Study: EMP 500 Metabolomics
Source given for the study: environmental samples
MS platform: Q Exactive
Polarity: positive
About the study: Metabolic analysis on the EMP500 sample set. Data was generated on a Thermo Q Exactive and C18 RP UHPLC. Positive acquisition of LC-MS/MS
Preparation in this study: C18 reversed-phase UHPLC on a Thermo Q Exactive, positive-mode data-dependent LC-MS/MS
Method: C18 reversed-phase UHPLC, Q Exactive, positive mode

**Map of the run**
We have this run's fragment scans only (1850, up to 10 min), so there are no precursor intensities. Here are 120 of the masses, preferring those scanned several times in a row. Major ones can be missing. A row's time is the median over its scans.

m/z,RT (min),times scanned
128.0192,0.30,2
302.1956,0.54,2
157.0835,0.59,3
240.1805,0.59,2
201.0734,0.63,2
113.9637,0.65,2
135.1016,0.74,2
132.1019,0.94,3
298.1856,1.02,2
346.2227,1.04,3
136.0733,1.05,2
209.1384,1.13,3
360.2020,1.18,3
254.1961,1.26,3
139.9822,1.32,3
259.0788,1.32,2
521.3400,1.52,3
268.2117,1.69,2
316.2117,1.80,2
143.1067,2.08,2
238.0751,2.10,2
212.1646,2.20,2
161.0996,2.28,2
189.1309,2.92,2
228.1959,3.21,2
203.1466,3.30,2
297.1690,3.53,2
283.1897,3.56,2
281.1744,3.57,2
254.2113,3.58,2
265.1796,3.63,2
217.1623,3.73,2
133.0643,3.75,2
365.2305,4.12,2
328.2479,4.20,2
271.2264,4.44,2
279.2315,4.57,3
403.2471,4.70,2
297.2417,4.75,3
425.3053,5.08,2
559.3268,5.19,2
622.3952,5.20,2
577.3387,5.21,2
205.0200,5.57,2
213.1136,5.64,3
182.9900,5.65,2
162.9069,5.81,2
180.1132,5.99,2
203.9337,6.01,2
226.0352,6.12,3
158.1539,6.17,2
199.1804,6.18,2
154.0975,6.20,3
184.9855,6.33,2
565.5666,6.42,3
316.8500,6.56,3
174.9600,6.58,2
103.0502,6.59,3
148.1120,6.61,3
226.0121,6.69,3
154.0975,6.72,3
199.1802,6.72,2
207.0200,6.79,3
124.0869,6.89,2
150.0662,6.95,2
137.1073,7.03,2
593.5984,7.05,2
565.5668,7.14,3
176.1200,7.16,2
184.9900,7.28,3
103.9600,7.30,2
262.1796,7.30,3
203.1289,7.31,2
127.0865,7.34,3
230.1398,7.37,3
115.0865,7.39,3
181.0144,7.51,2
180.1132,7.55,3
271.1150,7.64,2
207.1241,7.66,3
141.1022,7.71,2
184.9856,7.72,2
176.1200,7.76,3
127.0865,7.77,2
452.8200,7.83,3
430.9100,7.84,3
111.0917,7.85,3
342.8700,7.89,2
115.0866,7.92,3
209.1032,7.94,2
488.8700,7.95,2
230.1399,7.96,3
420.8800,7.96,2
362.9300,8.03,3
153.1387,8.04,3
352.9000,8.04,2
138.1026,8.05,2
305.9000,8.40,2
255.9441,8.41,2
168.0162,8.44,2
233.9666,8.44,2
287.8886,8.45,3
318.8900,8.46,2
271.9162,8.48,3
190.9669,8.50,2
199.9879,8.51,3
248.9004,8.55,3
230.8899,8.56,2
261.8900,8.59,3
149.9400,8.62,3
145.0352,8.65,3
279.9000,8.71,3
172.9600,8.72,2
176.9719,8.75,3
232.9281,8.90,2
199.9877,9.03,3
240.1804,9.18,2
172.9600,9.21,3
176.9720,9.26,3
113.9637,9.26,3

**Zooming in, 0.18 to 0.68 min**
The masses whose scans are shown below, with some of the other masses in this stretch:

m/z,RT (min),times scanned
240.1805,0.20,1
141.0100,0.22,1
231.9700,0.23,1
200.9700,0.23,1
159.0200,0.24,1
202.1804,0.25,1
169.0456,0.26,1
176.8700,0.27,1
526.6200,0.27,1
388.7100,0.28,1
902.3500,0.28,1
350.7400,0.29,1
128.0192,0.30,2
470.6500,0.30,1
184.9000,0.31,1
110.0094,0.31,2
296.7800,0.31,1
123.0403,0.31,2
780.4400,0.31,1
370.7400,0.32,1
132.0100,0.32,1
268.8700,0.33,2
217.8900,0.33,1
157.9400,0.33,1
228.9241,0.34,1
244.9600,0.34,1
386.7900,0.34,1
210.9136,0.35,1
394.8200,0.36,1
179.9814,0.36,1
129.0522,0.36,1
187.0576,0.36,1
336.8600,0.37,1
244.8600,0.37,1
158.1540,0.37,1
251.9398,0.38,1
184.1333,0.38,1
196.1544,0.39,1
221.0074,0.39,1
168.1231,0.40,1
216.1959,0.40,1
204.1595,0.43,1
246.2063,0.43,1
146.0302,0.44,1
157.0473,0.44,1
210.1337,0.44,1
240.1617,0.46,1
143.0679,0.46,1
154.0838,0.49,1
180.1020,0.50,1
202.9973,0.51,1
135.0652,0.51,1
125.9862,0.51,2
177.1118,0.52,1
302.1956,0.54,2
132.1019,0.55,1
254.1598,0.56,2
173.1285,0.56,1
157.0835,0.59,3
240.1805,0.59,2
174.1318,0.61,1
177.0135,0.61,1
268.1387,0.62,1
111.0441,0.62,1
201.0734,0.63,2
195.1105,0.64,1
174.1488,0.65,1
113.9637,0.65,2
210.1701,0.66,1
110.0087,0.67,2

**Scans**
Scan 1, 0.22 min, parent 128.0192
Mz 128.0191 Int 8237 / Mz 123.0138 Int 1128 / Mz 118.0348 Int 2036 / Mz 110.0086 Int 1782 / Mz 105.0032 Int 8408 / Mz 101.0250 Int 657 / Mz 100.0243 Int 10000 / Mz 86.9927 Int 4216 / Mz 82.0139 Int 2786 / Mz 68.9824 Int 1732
Probably not a sample metabolite as such: magnesium adduct ion, MgC3H6NO3+.

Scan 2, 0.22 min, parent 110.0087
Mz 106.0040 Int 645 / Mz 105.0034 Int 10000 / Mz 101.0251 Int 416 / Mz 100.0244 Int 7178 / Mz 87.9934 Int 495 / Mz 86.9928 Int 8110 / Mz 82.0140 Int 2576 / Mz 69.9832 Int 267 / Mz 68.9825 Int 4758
Probably not a sample metabolite as such: magnesium adduct ion, MgC3H4NO2+.

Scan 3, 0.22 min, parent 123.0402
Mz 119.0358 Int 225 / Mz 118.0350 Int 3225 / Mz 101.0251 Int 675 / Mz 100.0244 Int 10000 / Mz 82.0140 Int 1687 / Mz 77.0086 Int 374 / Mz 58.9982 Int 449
Probably not a sample metabolite as such: magnesium adduct ion, MgC4H7N2O+.

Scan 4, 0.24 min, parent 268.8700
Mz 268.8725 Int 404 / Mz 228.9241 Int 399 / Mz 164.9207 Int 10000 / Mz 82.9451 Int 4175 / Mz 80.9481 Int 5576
Likely inorganic or metal-containing ion.

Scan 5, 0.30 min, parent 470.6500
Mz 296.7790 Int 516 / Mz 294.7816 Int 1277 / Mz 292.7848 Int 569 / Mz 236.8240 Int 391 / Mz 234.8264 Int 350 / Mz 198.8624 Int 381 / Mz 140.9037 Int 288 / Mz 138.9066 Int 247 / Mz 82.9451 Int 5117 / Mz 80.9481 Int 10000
Likely inorganic or metal-containing ion.

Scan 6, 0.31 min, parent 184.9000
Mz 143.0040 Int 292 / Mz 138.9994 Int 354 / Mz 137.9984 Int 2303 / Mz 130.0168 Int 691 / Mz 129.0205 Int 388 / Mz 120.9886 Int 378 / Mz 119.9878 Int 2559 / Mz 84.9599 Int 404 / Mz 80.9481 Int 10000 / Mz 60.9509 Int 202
Likely inorganic or metal-containing ion. A better scan would help confirm this.

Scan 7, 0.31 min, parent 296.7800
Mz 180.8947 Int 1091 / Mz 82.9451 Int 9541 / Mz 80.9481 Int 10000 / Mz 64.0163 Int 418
Likely inorganic or metal-containing ion.

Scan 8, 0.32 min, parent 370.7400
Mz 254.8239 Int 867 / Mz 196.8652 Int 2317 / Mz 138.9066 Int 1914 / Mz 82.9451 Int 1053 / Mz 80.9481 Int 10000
Likely inorganic or metal-containing ion.

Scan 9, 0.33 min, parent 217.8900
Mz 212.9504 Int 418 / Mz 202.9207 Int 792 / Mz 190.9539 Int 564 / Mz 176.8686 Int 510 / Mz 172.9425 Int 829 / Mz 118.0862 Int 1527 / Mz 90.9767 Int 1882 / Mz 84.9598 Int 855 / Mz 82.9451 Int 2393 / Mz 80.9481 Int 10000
Likely inorganic or metal-containing ion.

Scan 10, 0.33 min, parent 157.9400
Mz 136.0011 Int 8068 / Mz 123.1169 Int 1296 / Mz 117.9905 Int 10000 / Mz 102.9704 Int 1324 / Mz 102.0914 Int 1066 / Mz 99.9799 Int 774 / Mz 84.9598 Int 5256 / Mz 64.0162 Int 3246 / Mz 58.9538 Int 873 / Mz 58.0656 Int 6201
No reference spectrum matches. No confident formula.

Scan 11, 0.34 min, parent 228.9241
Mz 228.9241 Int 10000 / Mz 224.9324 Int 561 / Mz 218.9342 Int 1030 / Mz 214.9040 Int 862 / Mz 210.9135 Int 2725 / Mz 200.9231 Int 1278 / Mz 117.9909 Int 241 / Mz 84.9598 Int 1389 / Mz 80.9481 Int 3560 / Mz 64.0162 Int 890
Likely inorganic or metal-containing ion.

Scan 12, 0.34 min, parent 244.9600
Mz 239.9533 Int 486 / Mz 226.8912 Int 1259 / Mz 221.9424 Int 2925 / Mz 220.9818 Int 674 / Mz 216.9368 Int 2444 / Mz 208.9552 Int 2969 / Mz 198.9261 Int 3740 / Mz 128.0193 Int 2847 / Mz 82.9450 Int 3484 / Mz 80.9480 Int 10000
Likely inorganic or metal-containing ion.

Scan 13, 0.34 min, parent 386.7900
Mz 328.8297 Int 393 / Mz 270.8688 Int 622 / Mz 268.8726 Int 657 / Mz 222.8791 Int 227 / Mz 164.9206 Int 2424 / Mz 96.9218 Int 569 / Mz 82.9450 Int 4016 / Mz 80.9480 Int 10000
Likely inorganic or metal-containing ion.

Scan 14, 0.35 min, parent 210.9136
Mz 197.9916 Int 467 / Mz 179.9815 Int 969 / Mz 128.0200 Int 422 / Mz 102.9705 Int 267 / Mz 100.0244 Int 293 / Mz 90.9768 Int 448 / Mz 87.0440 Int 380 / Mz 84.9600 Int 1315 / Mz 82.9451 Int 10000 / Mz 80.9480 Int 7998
Likely inorganic or metal-containing ion.

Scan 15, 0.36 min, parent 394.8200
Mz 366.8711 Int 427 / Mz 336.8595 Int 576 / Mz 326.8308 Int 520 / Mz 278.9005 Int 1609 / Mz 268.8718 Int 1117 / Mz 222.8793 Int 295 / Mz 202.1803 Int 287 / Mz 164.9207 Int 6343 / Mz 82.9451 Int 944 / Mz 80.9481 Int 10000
Likely inorganic or metal-containing ion.

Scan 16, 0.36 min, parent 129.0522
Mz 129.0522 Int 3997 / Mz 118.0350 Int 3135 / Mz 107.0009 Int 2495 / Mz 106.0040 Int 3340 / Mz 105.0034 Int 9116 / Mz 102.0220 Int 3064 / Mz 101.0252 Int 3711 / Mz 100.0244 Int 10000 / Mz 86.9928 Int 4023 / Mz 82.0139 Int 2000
Ion formula C4H10NaO3+; adduct and structure open. This ion alone may not settle the call. Some main peaks are unassigned, so the spectrum may be mixed.

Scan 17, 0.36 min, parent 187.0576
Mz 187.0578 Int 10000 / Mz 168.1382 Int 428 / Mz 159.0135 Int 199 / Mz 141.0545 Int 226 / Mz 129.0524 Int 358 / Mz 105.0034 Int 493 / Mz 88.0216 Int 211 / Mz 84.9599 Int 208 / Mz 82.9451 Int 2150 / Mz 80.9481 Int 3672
Ion formula C6H12NaO5+; adduct and structure open. This ion alone may not settle the call.

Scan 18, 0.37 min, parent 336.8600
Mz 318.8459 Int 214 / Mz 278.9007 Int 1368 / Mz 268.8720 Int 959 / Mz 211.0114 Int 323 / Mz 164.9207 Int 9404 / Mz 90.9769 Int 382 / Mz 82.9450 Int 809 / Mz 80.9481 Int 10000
Likely inorganic or metal-containing ion.

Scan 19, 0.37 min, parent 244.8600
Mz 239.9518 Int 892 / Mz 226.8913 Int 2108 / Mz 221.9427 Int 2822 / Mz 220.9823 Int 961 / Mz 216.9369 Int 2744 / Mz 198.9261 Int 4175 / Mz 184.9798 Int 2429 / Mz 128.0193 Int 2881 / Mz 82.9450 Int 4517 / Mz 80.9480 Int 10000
Likely inorganic or metal-containing ion.

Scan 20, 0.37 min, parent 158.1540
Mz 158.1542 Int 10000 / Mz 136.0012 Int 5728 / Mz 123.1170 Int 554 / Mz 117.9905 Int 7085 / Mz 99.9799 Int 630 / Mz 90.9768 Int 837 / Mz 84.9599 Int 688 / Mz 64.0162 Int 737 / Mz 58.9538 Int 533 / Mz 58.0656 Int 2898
Best ion formula, uncertain: C9H20NO+.

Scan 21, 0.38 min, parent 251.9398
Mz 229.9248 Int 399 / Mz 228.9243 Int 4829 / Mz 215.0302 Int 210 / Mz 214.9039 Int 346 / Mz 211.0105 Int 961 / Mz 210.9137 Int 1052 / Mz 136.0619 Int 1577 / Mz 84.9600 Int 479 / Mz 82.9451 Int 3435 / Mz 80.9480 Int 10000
Likely inorganic or metal-containing ion.

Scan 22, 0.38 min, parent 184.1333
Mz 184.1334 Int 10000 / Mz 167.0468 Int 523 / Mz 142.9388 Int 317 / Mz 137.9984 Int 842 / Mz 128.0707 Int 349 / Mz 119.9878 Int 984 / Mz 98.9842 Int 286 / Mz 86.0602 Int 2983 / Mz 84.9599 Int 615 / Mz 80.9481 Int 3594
Best ion formula, uncertain: C10H18NO2+. A better scan would help confirm this.

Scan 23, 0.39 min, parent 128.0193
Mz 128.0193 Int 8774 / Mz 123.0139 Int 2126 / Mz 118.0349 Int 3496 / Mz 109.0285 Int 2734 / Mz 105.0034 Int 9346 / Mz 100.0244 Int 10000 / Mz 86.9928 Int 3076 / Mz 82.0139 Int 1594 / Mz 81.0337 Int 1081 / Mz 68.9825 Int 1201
Probably not a sample metabolite as such: magnesium adduct ion, MgC3H6NO3+.

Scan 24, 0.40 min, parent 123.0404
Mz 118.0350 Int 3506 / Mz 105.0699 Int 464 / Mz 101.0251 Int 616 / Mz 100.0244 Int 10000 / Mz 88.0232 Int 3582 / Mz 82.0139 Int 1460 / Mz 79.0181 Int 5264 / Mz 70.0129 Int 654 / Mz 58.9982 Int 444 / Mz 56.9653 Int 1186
Probably not a sample metabolite as such: magnesium adduct ion, MgC4H7N2O+. A better scan would help confirm this.

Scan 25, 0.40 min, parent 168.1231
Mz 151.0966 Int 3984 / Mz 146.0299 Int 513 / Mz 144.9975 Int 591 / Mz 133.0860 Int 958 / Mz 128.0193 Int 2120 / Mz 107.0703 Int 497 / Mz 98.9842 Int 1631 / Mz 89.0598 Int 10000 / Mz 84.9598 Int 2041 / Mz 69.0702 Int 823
Likely formula C6H14O4 ([M+NH4]+, ion C6H18NO4+). Class: Organooxygen compounds.
Structure candidates for C6H14O4 [M+NH4]+, most likely first:
- 54% Triethylene glycol, OCCOCCOCCO
- 46% none of these
Peaks:
- 151.0966 C6H15O4+
- 133.0860 C6H13O3+
- 107.0703 C4H11O3+
- 89.0598 C4H9O2+
- 69.0702 C5H9+

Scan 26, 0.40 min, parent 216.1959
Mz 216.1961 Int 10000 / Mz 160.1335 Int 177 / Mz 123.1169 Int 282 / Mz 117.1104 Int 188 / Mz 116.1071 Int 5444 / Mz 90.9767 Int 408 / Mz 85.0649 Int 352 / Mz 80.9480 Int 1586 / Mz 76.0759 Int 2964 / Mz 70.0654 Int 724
Likely formula C12H25NO2 ([M+H]+, ion C12H26NO2+).
Structure candidates for C12H25NO2 [M+H]+, most likely first:
- 17% 1-(2-hydroxypropyl)-2,2,6,6-tetramethylpiperidin-4-ol, CC(O)CN1C(C)(C)CC(O)CC1(C)C
- 9% 1-(3-hydroxypropyl)-2,2,6,6-tetramethylpiperidin-4-ol, CC1(C)CC(O)CC(C)(C)N1CCCO (in silico)
- 5% 1-(2-methoxyethyl)-2,2,6,6-tetramethylpiperidin-4-ol, COCCN1C(C)(C)CC(O)CC1(C)C
- 69% none of these
Peaks:
- 216.1961 C12H26NO2+ (precursor)
- 123.1169 C9H15+
- 116.1071 C6H14NO+
- 85.0649 C5H9O+
- 76.0759 C3H10NO+
- 70.0654 C4H8N+

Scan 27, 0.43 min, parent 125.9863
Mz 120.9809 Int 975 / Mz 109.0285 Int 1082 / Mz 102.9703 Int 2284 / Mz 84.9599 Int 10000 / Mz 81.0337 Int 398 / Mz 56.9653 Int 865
Probably not a sample metabolite as such: calcium adduct ion, CaC3H4NO2+.

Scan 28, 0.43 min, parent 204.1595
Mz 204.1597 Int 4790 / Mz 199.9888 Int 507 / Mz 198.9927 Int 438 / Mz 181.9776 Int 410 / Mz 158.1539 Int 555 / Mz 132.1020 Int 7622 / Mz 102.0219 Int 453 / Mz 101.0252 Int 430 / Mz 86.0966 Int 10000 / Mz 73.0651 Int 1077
Likely formula C10H21NO3 ([M+H]+, ion C10H22NO3+).
Structure candidates for C10H21NO3 [M+H]+, most likely first:
- 15% CC(C)CC(NC(C)(C)CO)C(=O)O (in silico)
- 85% none of these
Peaks:
- 204.1597 C10H22NO3+ (precursor)
- 158.1539 C9H20NO+
- 132.1020 C6H14NO2+
- 86.0966 C5H12N+
- 73.0651 C4H9O+

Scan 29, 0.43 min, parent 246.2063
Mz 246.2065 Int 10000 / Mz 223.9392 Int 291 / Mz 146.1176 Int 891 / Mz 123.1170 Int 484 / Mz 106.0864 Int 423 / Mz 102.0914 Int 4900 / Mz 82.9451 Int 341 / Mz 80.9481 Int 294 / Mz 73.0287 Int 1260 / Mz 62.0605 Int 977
Ion formula C13H28NO3+; adduct and structure open.
Peaks:
- 246.2065 C13H28NO3+ (precursor)
- 146.1176 C7H16NO2+
- 123.1170 C9H15+
- 106.0864 C4H12NO2+
- 102.0914 C5H12NO+
- 73.0287 C3H5O2+
- 62.0605 C2H8NO+

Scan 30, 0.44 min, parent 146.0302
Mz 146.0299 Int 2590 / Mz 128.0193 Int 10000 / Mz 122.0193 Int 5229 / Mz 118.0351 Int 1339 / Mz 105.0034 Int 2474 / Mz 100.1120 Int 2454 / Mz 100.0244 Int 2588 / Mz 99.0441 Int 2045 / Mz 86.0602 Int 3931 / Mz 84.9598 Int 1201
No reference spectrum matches. No confident formula. Losses from the precursor: H2O to 128.0193, CO to 118.0351, CH2O2 to 100.0244.

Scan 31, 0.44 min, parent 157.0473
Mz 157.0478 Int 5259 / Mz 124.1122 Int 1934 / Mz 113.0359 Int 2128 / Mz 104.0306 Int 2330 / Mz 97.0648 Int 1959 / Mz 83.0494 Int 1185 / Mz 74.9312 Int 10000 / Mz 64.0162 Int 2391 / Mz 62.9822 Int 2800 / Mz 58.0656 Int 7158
Ion formula C5H10NaO4+; adduct and structure open. This ion alone may not settle the call. Some main peaks are unassigned, so the spectrum may be mixed.

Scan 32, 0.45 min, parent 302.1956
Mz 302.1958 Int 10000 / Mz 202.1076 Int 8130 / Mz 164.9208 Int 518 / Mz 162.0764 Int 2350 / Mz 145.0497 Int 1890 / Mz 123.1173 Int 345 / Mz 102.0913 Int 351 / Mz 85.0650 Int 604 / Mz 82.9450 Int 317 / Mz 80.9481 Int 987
[M+H]+ of C15H27NO5, probably CC1(C)CC(O)CC(C)(C)N1CCOC(=O)CCC(=O)O.
Structure candidates for C15H27NO5 [M+H]+, most likely first:
- 73% CC1(C)CC(O)CC(C)(C)N1CCOC(=O)CCC(=O)O
- 27% none of these
Peaks:
- 302.1958 C15H28NO5+ (precursor)
- 202.1076 C9H16NO4+
- 162.0764 C6H12NO4+
- 145.0497 C6H9O4+
- 123.1173 C9H15+
- 102.0913 C5H12NO+
- 85.0650 C5H9O+

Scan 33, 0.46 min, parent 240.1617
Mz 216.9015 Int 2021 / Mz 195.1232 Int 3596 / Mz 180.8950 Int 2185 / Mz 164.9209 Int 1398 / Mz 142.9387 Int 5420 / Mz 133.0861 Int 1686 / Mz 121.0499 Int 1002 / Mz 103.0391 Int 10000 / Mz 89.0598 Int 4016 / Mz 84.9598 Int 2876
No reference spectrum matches. No confident formula.

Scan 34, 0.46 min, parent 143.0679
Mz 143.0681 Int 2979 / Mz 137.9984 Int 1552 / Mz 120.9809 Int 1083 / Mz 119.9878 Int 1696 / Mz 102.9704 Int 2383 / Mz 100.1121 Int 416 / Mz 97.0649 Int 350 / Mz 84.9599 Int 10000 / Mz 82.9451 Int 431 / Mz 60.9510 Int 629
Ion formula C5H12NaO3+; adduct and structure open. This ion alone may not settle the call. Some main peaks are unassigned, so the spectrum may be mixed.

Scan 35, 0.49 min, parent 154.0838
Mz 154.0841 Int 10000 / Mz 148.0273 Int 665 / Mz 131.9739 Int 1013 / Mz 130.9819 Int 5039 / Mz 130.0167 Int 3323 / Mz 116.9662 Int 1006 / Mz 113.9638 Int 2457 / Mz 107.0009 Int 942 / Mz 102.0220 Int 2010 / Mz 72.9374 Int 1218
Ion formula C6H13NNaO2+; adduct and structure open. This ion alone may not settle the call. Some main peaks are unassigned, so the spectrum may be mixed.

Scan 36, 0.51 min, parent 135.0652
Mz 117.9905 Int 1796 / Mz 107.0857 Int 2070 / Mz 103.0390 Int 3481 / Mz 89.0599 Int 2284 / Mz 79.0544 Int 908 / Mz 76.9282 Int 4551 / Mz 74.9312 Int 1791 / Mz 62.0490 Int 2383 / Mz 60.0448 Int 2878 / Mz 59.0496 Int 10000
Likely formula C5H10O4 ([M+H]+, ion C5H11O4+).
Peaks:
- 103.0390 C4H7O3+
- 89.0599 C4H9O2+
- 59.0496 C3H7O+

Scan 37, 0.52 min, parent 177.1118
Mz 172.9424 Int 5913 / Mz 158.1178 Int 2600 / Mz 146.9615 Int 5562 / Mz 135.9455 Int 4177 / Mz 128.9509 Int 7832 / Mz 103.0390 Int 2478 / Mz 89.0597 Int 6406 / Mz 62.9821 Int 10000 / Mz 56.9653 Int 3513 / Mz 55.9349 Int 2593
Best ion formula, uncertain: C8H17O4+. Some main peaks are unassigned, so the spectrum may be mixed.

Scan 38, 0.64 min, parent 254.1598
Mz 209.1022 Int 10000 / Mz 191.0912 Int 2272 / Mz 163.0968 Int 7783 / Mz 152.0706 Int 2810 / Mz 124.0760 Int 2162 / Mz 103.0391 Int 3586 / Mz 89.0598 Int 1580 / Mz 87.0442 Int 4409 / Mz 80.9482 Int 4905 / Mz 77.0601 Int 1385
Best ion formula, uncertain: C10H24NO6+.
Peaks:
- 209.1022 C8H17O6+
- 191.0912 C8H15O5+
- 163.0968 C7H15O4+
- 152.0706 C8H10NO2+
- 103.0391 C4H7O3+
- 89.0598 C4H9O2+
- 87.0442 C4H7O2+
- 77.0601 C3H9O2+

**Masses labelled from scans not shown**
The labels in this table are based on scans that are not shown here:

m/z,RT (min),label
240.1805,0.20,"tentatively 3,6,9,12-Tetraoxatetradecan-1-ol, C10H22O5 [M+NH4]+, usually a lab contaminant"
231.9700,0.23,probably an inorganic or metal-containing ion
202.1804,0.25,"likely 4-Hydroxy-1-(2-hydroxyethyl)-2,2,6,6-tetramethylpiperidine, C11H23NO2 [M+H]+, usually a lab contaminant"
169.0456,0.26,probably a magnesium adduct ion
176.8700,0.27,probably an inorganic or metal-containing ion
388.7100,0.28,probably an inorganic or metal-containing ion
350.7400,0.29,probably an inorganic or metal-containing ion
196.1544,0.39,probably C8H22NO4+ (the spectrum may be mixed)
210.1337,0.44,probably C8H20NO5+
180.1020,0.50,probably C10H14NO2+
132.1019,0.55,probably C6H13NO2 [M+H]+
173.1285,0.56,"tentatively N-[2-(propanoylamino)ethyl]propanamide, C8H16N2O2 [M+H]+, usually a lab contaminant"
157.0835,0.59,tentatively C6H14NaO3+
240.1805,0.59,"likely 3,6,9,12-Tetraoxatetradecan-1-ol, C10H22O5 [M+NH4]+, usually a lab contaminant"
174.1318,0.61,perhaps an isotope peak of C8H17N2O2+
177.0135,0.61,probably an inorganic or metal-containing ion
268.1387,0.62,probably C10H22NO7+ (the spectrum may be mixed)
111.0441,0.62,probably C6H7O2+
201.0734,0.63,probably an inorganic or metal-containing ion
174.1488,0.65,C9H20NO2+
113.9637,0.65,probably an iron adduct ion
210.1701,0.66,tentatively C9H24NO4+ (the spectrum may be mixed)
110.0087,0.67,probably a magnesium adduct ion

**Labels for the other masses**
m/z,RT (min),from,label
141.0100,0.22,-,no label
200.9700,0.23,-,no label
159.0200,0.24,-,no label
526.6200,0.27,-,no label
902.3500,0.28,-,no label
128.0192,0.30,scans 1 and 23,probably a magnesium adduct ion
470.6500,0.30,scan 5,probably an inorganic or metal-containing ion
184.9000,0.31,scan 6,probably an inorganic or metal-containing ion
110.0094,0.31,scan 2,probably a magnesium adduct ion
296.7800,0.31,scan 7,probably an inorganic or metal-containing ion
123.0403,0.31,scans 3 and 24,probably a magnesium adduct ion
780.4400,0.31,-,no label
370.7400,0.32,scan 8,probably an inorganic or metal-containing ion
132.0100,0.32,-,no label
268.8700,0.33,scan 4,probably an inorganic or metal-containing ion
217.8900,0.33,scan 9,probably an inorganic or metal-containing ion
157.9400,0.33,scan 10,no label
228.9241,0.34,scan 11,probably an inorganic or metal-containing ion
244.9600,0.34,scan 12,probably an inorganic or metal-containing ion
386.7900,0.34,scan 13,probably an inorganic or metal-containing ion
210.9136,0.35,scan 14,probably an inorganic or metal-containing ion
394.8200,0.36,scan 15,probably an inorganic or metal-containing ion
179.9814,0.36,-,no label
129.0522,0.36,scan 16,probably C4H10NaO3+ (the spectrum may be mixed)
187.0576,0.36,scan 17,probably C6H12NaO5+
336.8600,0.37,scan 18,probably an inorganic or metal-containing ion
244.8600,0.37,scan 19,probably an inorganic or metal-containing ion
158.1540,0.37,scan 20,tentatively C9H20NO+
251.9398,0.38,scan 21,probably an inorganic or metal-containing ion
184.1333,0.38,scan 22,tentatively C10H18NO2+
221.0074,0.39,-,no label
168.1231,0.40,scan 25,probably C6H14O4 [M+NH4]+
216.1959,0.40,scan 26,probably C12H25NO2 [M+H]+
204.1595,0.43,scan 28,probably C10H21NO3 [M+H]+
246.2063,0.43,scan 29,C13H28NO3+
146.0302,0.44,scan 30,no label
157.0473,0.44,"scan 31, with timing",probably [M+Na]+ of the molecule that gives 135.0652 (C5H10O4)
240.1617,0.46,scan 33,no label
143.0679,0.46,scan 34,probably C5H12NaO3+ (the spectrum may be mixed)
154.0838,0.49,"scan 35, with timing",probably [M+Na]+ of the molecule that gives 132.1019 (C6H13NO2)
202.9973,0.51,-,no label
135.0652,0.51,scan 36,probably C5H10O4 [M+H]+
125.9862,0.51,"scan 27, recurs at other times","probably a calcium adduct ion (perhaps background, or a peak's tail)"
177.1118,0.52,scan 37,tentatively C8H17O4+ (the spectrum may be mixed)
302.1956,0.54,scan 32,"likely CC1(C)CC(O)CC(C)(C)N1CCOC(=O)CCC(=O)O, C15H27NO5 [M+H]+, usually a lab contaminant"
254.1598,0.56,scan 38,tentatively C10H24NO6+
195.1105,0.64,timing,"probably [M+Na]+ of the molecule that gives 173.1285 (tentatively N-[2-(propanoylamino)ethyl]propanamide), usually a lab contaminant"

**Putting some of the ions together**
- At 0.51 min, 2 masses probably come from one molecule, C5H10O4: 135.0652 [M+H]+ and 157.0473 [M+Na]+.
- At 0.55 min, 2 masses probably come from one molecule, C6H13NO2: 132.1019 [M+H]+ and 154.0838 [M+Na]+.
- At 0.56 min, 2 masses probably come from one molecule, tentatively N-[2-(propanoylamino)ethyl]propanamide (C8H16N2O2), usually a lab contaminant: 173.1285 [M+H]+ and 195.1105 [M+Na]+.